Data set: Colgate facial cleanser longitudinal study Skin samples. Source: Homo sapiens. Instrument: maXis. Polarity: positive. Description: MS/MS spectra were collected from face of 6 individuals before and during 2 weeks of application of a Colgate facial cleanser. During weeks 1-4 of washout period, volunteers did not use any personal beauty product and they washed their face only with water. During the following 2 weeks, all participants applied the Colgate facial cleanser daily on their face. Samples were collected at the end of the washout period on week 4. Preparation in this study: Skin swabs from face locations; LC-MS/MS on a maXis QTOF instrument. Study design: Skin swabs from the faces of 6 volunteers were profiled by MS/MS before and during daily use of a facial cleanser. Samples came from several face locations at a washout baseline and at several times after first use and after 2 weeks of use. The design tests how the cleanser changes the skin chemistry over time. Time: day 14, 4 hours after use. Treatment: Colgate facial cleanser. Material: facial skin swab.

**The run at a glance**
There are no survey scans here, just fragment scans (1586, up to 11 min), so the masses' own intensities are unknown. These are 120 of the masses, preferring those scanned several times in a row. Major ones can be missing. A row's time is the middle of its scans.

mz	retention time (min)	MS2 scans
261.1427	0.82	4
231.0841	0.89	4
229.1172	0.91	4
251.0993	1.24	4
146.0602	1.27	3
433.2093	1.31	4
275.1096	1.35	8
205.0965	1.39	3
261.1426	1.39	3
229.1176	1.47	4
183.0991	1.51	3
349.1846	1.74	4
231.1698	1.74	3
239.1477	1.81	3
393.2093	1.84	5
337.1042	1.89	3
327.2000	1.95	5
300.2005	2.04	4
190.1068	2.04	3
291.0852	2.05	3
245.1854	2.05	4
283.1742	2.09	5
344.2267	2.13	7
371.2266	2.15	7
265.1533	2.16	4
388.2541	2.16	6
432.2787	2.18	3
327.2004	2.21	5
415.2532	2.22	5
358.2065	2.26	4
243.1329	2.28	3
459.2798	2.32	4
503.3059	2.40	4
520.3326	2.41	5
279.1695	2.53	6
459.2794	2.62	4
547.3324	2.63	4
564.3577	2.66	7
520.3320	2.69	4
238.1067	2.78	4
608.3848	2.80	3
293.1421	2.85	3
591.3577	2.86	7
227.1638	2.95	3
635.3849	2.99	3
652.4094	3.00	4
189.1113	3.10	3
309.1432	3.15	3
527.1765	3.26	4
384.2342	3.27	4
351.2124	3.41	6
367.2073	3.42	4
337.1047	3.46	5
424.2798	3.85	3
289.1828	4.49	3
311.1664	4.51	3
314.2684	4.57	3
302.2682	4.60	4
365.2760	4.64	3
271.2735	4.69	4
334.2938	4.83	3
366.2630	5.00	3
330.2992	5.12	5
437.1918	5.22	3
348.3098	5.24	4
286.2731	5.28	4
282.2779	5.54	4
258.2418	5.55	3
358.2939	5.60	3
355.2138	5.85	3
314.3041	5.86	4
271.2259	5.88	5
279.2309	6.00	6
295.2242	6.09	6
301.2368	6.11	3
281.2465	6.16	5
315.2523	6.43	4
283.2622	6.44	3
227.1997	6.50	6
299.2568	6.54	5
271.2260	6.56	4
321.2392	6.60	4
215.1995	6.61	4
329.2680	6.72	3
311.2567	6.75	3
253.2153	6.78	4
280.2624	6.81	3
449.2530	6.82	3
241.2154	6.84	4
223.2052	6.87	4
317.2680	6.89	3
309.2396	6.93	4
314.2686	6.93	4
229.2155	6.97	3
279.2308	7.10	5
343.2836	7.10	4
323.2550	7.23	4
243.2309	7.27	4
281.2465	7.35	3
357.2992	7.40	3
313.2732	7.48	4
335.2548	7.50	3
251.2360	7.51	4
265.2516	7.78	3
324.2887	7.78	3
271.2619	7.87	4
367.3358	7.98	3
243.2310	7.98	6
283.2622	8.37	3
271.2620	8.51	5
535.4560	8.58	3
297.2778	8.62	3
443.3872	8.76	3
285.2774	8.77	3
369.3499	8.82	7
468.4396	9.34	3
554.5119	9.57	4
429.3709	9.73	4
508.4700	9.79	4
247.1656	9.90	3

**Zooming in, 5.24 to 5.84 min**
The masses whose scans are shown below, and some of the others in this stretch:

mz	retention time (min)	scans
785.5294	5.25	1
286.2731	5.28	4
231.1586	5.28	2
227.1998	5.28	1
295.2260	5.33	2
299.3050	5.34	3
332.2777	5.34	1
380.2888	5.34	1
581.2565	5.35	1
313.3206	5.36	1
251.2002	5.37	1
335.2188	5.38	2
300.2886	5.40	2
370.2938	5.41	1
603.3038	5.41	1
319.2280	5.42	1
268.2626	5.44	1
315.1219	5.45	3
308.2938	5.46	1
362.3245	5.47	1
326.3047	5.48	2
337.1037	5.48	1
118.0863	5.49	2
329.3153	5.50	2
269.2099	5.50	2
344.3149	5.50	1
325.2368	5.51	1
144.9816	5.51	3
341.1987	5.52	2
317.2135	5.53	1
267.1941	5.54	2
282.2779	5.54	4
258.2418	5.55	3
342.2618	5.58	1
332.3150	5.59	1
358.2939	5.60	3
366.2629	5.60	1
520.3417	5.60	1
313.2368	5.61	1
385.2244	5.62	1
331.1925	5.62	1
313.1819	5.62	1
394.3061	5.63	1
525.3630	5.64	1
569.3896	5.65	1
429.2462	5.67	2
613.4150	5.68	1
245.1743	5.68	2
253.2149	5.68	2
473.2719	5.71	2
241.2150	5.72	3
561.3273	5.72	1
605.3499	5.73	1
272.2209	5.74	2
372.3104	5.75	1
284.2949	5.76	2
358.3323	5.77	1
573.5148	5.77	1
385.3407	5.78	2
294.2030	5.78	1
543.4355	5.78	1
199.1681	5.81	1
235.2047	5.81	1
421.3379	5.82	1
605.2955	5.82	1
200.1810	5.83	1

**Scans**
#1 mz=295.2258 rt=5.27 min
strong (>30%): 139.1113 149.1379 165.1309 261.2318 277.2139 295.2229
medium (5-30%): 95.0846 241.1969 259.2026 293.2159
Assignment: Composition C18H31O3+; not identified further.

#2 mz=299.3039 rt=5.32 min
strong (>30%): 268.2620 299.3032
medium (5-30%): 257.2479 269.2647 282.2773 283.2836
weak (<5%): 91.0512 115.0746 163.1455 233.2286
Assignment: Tentatively N-[3-(methylamino)propyl]tetradecanamide, CCCCCCCCCCCCCC(=O)NCCCNC or a related isomer (C18H38N2O, [M+H]+). A better scan would help confirm this. Estimated probability 0.58.
Annotated peaks:
268.2620 C17H34NO+
282.2773 C18H36NO+
299.3032 C18H39N2O+ precursor

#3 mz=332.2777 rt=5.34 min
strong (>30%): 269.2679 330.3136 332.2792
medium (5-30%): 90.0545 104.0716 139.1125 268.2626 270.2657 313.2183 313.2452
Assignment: Tentative composition C18H38NO4+. A better scan would help confirm this.

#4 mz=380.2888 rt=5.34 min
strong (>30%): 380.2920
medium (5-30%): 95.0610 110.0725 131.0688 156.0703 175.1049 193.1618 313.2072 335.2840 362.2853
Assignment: Tentative composition C21H38N3O3+. A better scan would help confirm this.

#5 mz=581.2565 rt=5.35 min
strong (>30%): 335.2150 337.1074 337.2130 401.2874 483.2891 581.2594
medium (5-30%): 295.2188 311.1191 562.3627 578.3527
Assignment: Tentative composition C24H46NaO12S+. A better scan would help confirm this. Estimated probability 0.63.
Annotated peaks:
337.1074 C11H22NaO10+
483.2891 C24H44NaO8+
581.2594 C24H46NaO12S+ precursor

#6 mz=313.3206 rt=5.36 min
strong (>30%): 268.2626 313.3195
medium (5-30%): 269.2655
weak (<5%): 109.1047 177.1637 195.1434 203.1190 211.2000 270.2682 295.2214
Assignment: C19H41N2O+; most likely C19H40N2O as [M+H]+. No structure assigned. A better scan would help confirm this. Estimated probability 0.77.
Annotated peaks:
268.2626 C17H34NO+
313.3195 C19H41N2O+ precursor
Ranked candidates for C19H40N2O [M+H]+:
N-[3-(dimethylamino)propyl]tetradecanamide, CCCCCCCCCCCCCC(=O)NCCCN(C)C, p=0.10
none of these, p=0.90

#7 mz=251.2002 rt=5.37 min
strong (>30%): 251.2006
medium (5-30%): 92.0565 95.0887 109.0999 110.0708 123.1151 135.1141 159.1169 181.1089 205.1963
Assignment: C16H27O2+; most likely C16H26O2 as [M+H]+. No structure assigned.

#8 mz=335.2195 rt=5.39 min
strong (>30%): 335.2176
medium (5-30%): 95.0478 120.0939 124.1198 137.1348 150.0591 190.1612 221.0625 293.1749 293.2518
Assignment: Tentative composition C20H31O4+. A better scan would help confirm this.

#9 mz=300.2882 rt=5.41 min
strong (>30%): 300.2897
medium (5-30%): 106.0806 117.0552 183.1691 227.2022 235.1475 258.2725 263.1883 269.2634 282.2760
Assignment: Tentative composition C18H38NO2+.

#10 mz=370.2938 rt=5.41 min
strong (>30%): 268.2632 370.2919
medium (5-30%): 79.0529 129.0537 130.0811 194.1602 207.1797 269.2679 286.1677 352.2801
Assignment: Tentative composition C21H40NO4+. Estimated probability 0.82.
Annotated peaks:
79.0529 C6H7+
129.0537 C6H9O3+
268.2632 C17H34NO+
370.2919 C21H40NO4+ precursor

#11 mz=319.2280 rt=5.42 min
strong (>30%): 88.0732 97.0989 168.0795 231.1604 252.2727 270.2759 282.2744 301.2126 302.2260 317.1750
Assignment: Tentative composition C20H31O3+. A better scan would help confirm this.

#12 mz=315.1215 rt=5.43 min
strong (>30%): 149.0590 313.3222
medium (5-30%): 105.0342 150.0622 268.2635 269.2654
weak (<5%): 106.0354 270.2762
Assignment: [M+H]+ of C18H18O5, probably Diethylene glycol dibenzoate, O=C(OCCOCCOC(=O)c1ccccc1)c1ccccc1. A better scan would help confirm this. Estimated probability 0.87.
Annotated peaks:
105.0342 C7H5O+ benzoyl
149.0590 C9H9O2+ (*CCOC(=O)c1ccccc1)
Ranked candidates for C18H18O5 [M+H]+:
Diethylene glycol dibenzoate, O=C(OCCOCCOC(=O)c1ccccc1)c1ccccc1, p=0.87
none of these, p=0.13

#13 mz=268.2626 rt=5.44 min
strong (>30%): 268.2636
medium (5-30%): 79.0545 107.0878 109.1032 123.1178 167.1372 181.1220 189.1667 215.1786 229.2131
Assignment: Tentative composition C17H34NO+. A better scan would help confirm this.

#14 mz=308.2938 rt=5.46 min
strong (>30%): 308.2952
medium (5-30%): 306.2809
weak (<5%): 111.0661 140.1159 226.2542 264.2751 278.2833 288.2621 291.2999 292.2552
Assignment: Tentative composition C20H38NO+. May be an in-source fragment.

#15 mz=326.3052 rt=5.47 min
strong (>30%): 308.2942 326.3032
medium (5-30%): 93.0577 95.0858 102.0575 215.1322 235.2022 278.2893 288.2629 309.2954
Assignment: Composition C20H40NO2+; not identified further. Estimated probability 0.99.
Annotated peaks:
95.0858 C7H11+
308.2942 C20H38NO+
326.3032 C20H40NO2+ precursor

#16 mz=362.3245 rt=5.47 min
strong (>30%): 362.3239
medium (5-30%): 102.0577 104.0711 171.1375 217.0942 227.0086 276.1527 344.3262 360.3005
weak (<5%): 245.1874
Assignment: Tentative composition C20H44NO4+. A better scan would help confirm this.

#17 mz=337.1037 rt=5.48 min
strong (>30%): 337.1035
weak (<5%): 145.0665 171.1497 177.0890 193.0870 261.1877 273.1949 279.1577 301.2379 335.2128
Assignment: Elutes with scan 12, and together they fit one molecule, C18H18O5, as [M+H]+ there and [M+Na]+ here. The ion is then C18H18NaO5+.

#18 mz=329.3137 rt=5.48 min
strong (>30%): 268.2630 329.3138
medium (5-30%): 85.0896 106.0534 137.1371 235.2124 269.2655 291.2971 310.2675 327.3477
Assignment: C19H41N2O2+; most likely C19H40N2O2 as [M+H]+. No structure assigned. A better scan would help confirm this. Estimated probability 0.89.
Annotated peaks:
268.2630 C17H34NO+
329.3138 C19H41N2O2+ precursor
Ranked candidates for C19H40N2O2 [M+H]+:
N,N-dimethyl-3-(tetradecanoylamino)propan-1-amine oxide, CCCCCCCCCCCCCC(=O)NCCC[N+](C)(C)[O-], p=0.42
none of these, p=0.58

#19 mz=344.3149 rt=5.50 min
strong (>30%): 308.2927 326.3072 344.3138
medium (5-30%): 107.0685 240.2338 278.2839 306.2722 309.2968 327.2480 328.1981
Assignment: Composition C20H42NO3+; not identified further. A better scan would help confirm this. Estimated probability 0.95.
Annotated peaks:
278.2839 C19H36N+
308.2927 C20H38NO+
344.3138 C20H42NO3+ precursor

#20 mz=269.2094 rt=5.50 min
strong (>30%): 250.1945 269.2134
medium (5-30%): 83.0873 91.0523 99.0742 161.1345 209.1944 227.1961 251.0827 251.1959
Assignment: No formula scored well. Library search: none.

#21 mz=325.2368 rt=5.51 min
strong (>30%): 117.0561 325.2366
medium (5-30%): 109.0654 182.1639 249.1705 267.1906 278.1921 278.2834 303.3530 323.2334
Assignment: Tentative composition C19H33O4+. A better scan would help confirm this.

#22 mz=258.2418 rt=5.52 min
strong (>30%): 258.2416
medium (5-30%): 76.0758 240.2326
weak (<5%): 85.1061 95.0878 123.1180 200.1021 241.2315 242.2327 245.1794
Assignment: C15H32NO2+; most likely C15H31NO2 as [M+H]+. No structure assigned. A better scan would help confirm this. Estimated probability 0.88.
Annotated peaks:
76.0758 C3H10NO+
240.2326 C15H30NO+
258.2416 C15H32NO2+ precursor
Ranked candidates for C15H31NO2 [M+H]+:
Lauric isopropanolamide, CCCCCCCCCCCC(=O)NCC(C)O, p=0.26
N-(3-hydroxypropyl)dodecanamide, CCCCCCCCCCCC(=O)NCCCO, p=0.05
none of these, p=0.69

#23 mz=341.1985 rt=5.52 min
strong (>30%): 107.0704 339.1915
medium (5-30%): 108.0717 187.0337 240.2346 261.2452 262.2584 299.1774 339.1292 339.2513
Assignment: Composition C15H33O6S+; not identified further. A better scan would help confirm this.

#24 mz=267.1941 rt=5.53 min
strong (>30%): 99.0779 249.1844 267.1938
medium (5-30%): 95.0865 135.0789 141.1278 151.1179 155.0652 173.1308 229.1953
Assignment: Tentative composition C16H27O3+.

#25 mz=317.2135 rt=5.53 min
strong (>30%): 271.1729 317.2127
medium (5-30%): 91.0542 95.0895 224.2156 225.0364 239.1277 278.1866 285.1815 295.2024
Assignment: Mass differences fit C2H6O to 271.1729. By mass alone: 91.0542 C7H7+. Tentative formulas, best first: C17H33O3S+ 0.11. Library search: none.

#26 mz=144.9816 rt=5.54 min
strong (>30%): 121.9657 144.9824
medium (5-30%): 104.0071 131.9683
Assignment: Tentative composition C2H7ClO3P+.

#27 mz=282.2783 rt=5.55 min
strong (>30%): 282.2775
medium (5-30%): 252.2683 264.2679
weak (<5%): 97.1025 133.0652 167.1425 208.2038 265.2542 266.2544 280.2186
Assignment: C18H36NO+; most likely C18H35NO as [M+H]+. No structure assigned. A better scan would help confirm this. Estimated probability 0.73.
Annotated peaks:
167.1425 C11H19O+
208.2038 C14H26N+
252.2683 C17H34N+
264.2679 C18H34N+
282.2775 C18H36NO+ precursor

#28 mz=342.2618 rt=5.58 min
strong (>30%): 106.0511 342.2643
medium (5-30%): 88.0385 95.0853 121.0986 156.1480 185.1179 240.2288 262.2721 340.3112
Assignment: Composition C19H36NO4+; not identified further. A better scan would help confirm this.

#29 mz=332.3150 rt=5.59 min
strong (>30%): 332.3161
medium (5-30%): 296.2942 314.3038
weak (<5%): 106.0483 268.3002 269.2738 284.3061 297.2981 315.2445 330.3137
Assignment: Tentative composition C19H42NO3+. Estimated probability 0.84.
Annotated peaks:
106.0483 C3H8NO3+
268.3002 C18H38N+
296.2942 C19H38NO+
314.3038 C19H40NO2+
332.3161 C19H42NO3+ precursor

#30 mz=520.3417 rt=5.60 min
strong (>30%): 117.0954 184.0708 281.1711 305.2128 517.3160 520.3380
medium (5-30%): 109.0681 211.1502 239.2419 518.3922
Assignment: Tentative composition C26H51NO7P+. A better scan would help confirm this.

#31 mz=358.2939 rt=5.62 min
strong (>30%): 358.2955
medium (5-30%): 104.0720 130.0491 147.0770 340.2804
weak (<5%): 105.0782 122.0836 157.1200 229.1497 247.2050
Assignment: Tentative composition C20H40NO4+.

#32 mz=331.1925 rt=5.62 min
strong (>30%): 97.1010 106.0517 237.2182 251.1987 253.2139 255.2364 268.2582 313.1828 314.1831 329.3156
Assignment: Tentative composition C20H27O4+. A better scan would help confirm this. Much of the strong signal is not assigned to this ion.

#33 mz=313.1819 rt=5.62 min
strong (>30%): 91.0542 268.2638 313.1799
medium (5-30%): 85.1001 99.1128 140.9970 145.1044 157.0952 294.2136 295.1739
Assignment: Tentative composition C20H25O3+. This spectrum alone may not be enough to confirm it.

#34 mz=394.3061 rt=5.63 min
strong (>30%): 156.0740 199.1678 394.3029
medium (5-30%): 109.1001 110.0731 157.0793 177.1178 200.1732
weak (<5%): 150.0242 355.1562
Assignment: C22H40N3O3+; most likely C22H39N3O3 as [M+H]+. No structure assigned. Estimated probability 0.77.
Annotated peaks:
109.1001 C8H13+
199.1678 C12H23O2+
394.3029 C22H40N3O3+ precursor

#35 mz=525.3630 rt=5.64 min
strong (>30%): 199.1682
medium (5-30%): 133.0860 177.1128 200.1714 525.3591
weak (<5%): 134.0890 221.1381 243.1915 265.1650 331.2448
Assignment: Composition C26H53O10+; not identified further. Estimated probability 0.99. Class: Fatty Acyls.
Annotated peaks:
133.0860 C6H13O3+
177.1128 C8H17O4+
199.1682 C12H23O2+
525.3591 C26H53O10+ precursor

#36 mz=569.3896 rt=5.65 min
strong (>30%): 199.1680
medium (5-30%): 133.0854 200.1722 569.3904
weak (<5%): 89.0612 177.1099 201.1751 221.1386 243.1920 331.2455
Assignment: [M+H]+ of C28H56O11; best candidate, uncertain: CCCCCCCCCC(=O)OCCOCCOCCOCCOCCOCCOCCOCCOCCO. Estimated probability 0.68.
Annotated peaks:
133.0854 C6H13O3+
199.1680 C12H23O2+
569.3904 C28H57O11+ precursor
Ranked candidates for C28H56O11 [M+H]+:
CCCCCCCCCC(=O)OCCOCCOCCOCCOCCOCCOCCOCCOCCO, p=0.68
none of these, p=0.32

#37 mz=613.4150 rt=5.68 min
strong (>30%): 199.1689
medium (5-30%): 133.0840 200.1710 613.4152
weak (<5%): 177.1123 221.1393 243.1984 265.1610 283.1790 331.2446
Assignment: [M+H]+ of C30H60O12; best candidate, uncertain: CCCCCCCCCC(=O)OCCOCCOCCOCCOCCOCCOCCOCCOCCOCCO. Estimated probability 0.69. Class: Fatty Acyls.
Annotated peaks:
177.1123 C8H17O4+
199.1689 C12H23O2+
613.4152 C30H61O12+ precursor
Ranked candidates for C30H60O12 [M+H]+:
CCCCCCCCCC(=O)OCCOCCOCCOCCOCCOCCOCCOCCOCCOCCO, p=0.69
none of these, p=0.31

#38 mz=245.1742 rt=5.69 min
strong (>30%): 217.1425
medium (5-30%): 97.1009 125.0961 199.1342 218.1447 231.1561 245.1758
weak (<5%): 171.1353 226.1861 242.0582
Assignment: C13H25O4+; most likely C13H24O4 as [M+H]+. No structure assigned. A better scan would help confirm this. Estimated probability 0.90.
Annotated peaks:
97.1009 C7H13+
125.0961 C8H13O+
217.1425 C11H21O4+
245.1758 C13H25O4+ precursor
Ranked candidates for C13H24O4 [M+H]+:
Diethyl azelate, CCOC(=O)CCCCCCCC(=O)OCC, p=0.11
diethyl 2-hexylpropanedioate, CCCCCCC(C(=O)OCC)C(=O)OCC, p=0.05
none of these, p=0.84

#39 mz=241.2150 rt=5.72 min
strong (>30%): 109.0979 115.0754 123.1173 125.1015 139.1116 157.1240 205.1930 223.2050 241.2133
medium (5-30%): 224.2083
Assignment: C15H29O2+; most likely C15H28O2 as [M+H]+. No structure assigned. Estimated probability 0.96.
Annotated peaks:
115.0754 C6H11O2+
123.1173 C9H15+
139.1116 C9H15O+
205.1930 C15H25+
223.2050 C15H27O+
241.2133 C15H29O2+ precursor
Ranked candidates for C15H28O2 [M+H]+:
5-undecyloxolan-2-one, CCCCCCCCCCCC1CCC(=O)O1, p=0.38
4-[2-(4-hydroxycyclohexyl)propan-2-yl]cyclohexan-1-ol, CC(C)(C1CCC(O)CC1)C1CCC(O)CC1, p=0.04
none of these, p=0.58

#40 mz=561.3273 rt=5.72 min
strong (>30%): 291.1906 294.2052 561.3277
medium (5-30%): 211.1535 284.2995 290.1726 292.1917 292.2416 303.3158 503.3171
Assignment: Composition C25H53O11S+; not identified further. A better scan would help confirm this. Much of the strong signal is not assigned to this ion.

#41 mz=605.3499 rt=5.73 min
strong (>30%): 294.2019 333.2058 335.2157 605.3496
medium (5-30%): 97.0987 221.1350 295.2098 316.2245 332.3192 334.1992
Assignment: Tentative composition C27H57O12S+. A better scan would help confirm this.

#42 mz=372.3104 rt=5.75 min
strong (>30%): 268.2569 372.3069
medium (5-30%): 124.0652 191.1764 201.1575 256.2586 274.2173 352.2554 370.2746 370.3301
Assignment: Tentative composition C21H42NO4+. A better scan would help confirm this. Much of the strong signal is not assigned to this ion.

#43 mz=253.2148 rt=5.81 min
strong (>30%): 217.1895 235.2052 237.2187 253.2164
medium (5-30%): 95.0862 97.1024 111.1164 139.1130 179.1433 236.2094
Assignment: Composition C16H29O2+; not identified further. Estimated probability 0.91.
Annotated peaks:
95.0862 C7H11+
111.1164 C8H15+
179.1433 C12H19O+
235.2052 C16H27O+
253.2164 C16H29O2+ precursor

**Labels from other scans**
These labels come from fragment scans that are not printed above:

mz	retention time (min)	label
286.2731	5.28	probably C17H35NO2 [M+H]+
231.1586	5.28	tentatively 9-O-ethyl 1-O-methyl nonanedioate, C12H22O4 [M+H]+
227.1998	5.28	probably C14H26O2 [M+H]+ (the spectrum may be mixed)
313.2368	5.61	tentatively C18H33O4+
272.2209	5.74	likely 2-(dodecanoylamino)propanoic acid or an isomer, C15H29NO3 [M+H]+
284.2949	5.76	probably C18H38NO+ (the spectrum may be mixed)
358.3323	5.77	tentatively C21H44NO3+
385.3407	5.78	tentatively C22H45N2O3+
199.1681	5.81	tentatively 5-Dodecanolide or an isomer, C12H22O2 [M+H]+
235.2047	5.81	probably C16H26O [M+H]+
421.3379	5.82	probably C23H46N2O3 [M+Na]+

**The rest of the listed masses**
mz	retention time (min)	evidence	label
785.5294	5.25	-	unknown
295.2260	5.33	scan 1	probably C18H31O3+
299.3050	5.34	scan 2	tentatively N-[3-(methylamino)propyl]tetradecanamide or an isomer, C18H38N2O [M+H]+, usually a lab contaminant
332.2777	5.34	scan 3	tentatively C18H38NO4+
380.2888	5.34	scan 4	tentatively C21H38N3O3+
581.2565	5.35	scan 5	tentatively C24H46NaO12S+
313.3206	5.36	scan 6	probably C19H40N2O [M+H]+
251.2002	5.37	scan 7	probably C16H26O2 [M+H]+
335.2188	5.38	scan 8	tentatively C20H31O4+
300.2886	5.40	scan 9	tentatively C18H38NO2+
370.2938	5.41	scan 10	tentatively C21H40NO4+
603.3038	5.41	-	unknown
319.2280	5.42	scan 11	tentatively C20H31O3+
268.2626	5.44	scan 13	tentatively C17H34NO+
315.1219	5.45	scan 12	likely Diethylene glycol dibenzoate, C18H18O5 [M+H]+, usually a lab contaminant
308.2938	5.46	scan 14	tentatively C20H38NO+
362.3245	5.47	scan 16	tentatively C20H44NO4+
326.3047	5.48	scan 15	C20H40NO2+
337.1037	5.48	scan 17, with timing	probably [M+Na]+ of the molecule that gives 315.1219 (likely Diethylene glycol dibenzoate), usually a lab contaminant
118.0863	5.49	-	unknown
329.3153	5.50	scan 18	probably C19H40N2O2 [M+H]+
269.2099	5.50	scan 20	unknown
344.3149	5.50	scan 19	probably C20H42NO3+
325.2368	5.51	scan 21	tentatively C19H33O4+
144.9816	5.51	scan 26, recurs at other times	tentatively C2H7ClO3P+ (perhaps background, or a peak's tail)
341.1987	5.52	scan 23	probably C15H33O6S+
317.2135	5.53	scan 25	unknown
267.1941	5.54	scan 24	tentatively C16H27O3+
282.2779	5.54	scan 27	probably C18H35NO [M+H]+
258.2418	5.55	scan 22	probably C15H31NO2 [M+H]+
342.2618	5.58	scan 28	probably C19H36NO4+
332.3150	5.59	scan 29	tentatively C19H42NO3+
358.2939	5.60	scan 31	tentatively C20H40NO4+
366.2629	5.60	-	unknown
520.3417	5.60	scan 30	tentatively C26H51NO7P+
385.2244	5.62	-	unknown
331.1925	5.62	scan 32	tentatively C20H27O4+ (the spectrum may be mixed)
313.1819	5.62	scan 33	tentatively C20H25O3+
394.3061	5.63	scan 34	probably C22H39N3O3 [M+H]+
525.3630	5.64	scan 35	C26H53O10+
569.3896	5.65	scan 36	tentatively CCCCCCCCCC(=O)OCCOCCOCCOCCOCCOCCOCCOCCOCCO, C28H56O11 [M+H]+, usually a lab contaminant
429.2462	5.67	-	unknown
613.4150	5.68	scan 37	tentatively CCCCCCCCCC(=O)OCCOCCOCCOCCOCCOCCOCCOCCOCCOCCO, C30H60O12 [M+H]+, usually a lab contaminant
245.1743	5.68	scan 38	probably C13H24O4 [M+H]+
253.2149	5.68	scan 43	C16H29O2+
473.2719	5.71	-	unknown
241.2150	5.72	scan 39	probably C15H28O2 [M+H]+
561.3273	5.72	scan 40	probably C25H53O11S+ (the spectrum may be mixed)
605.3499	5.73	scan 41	tentatively C27H57O12S+
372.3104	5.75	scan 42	tentatively C21H42NO4+ (the spectrum may be mixed)
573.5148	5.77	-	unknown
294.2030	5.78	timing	probably [M+Na]+ of the molecule that gives 272.2209 (likely 2-(dodecanoylamino)propanoic acid or an isomer)
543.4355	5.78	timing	probably [2M+H]+ of the molecule that gives 272.2209 (likely 2-(dodecanoylamino)propanoic acid or an isomer)
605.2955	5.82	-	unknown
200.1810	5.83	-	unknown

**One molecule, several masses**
- At 5.45 min, 2 masses probably come from one molecule, likely Diethylene glycol dibenzoate (C18H18O5), usually a lab contaminant: 315.1219 [M+H]+ and 337.1037 [M+Na]+.
- At 5.74 min, 3 masses probably come from one molecule, likely 2-(dodecanoylamino)propanoic acid or an isomer (C15H29NO3): 272.2209 [M+H]+, 294.2030 [M+Na]+ and 543.4355 [2M+H]+.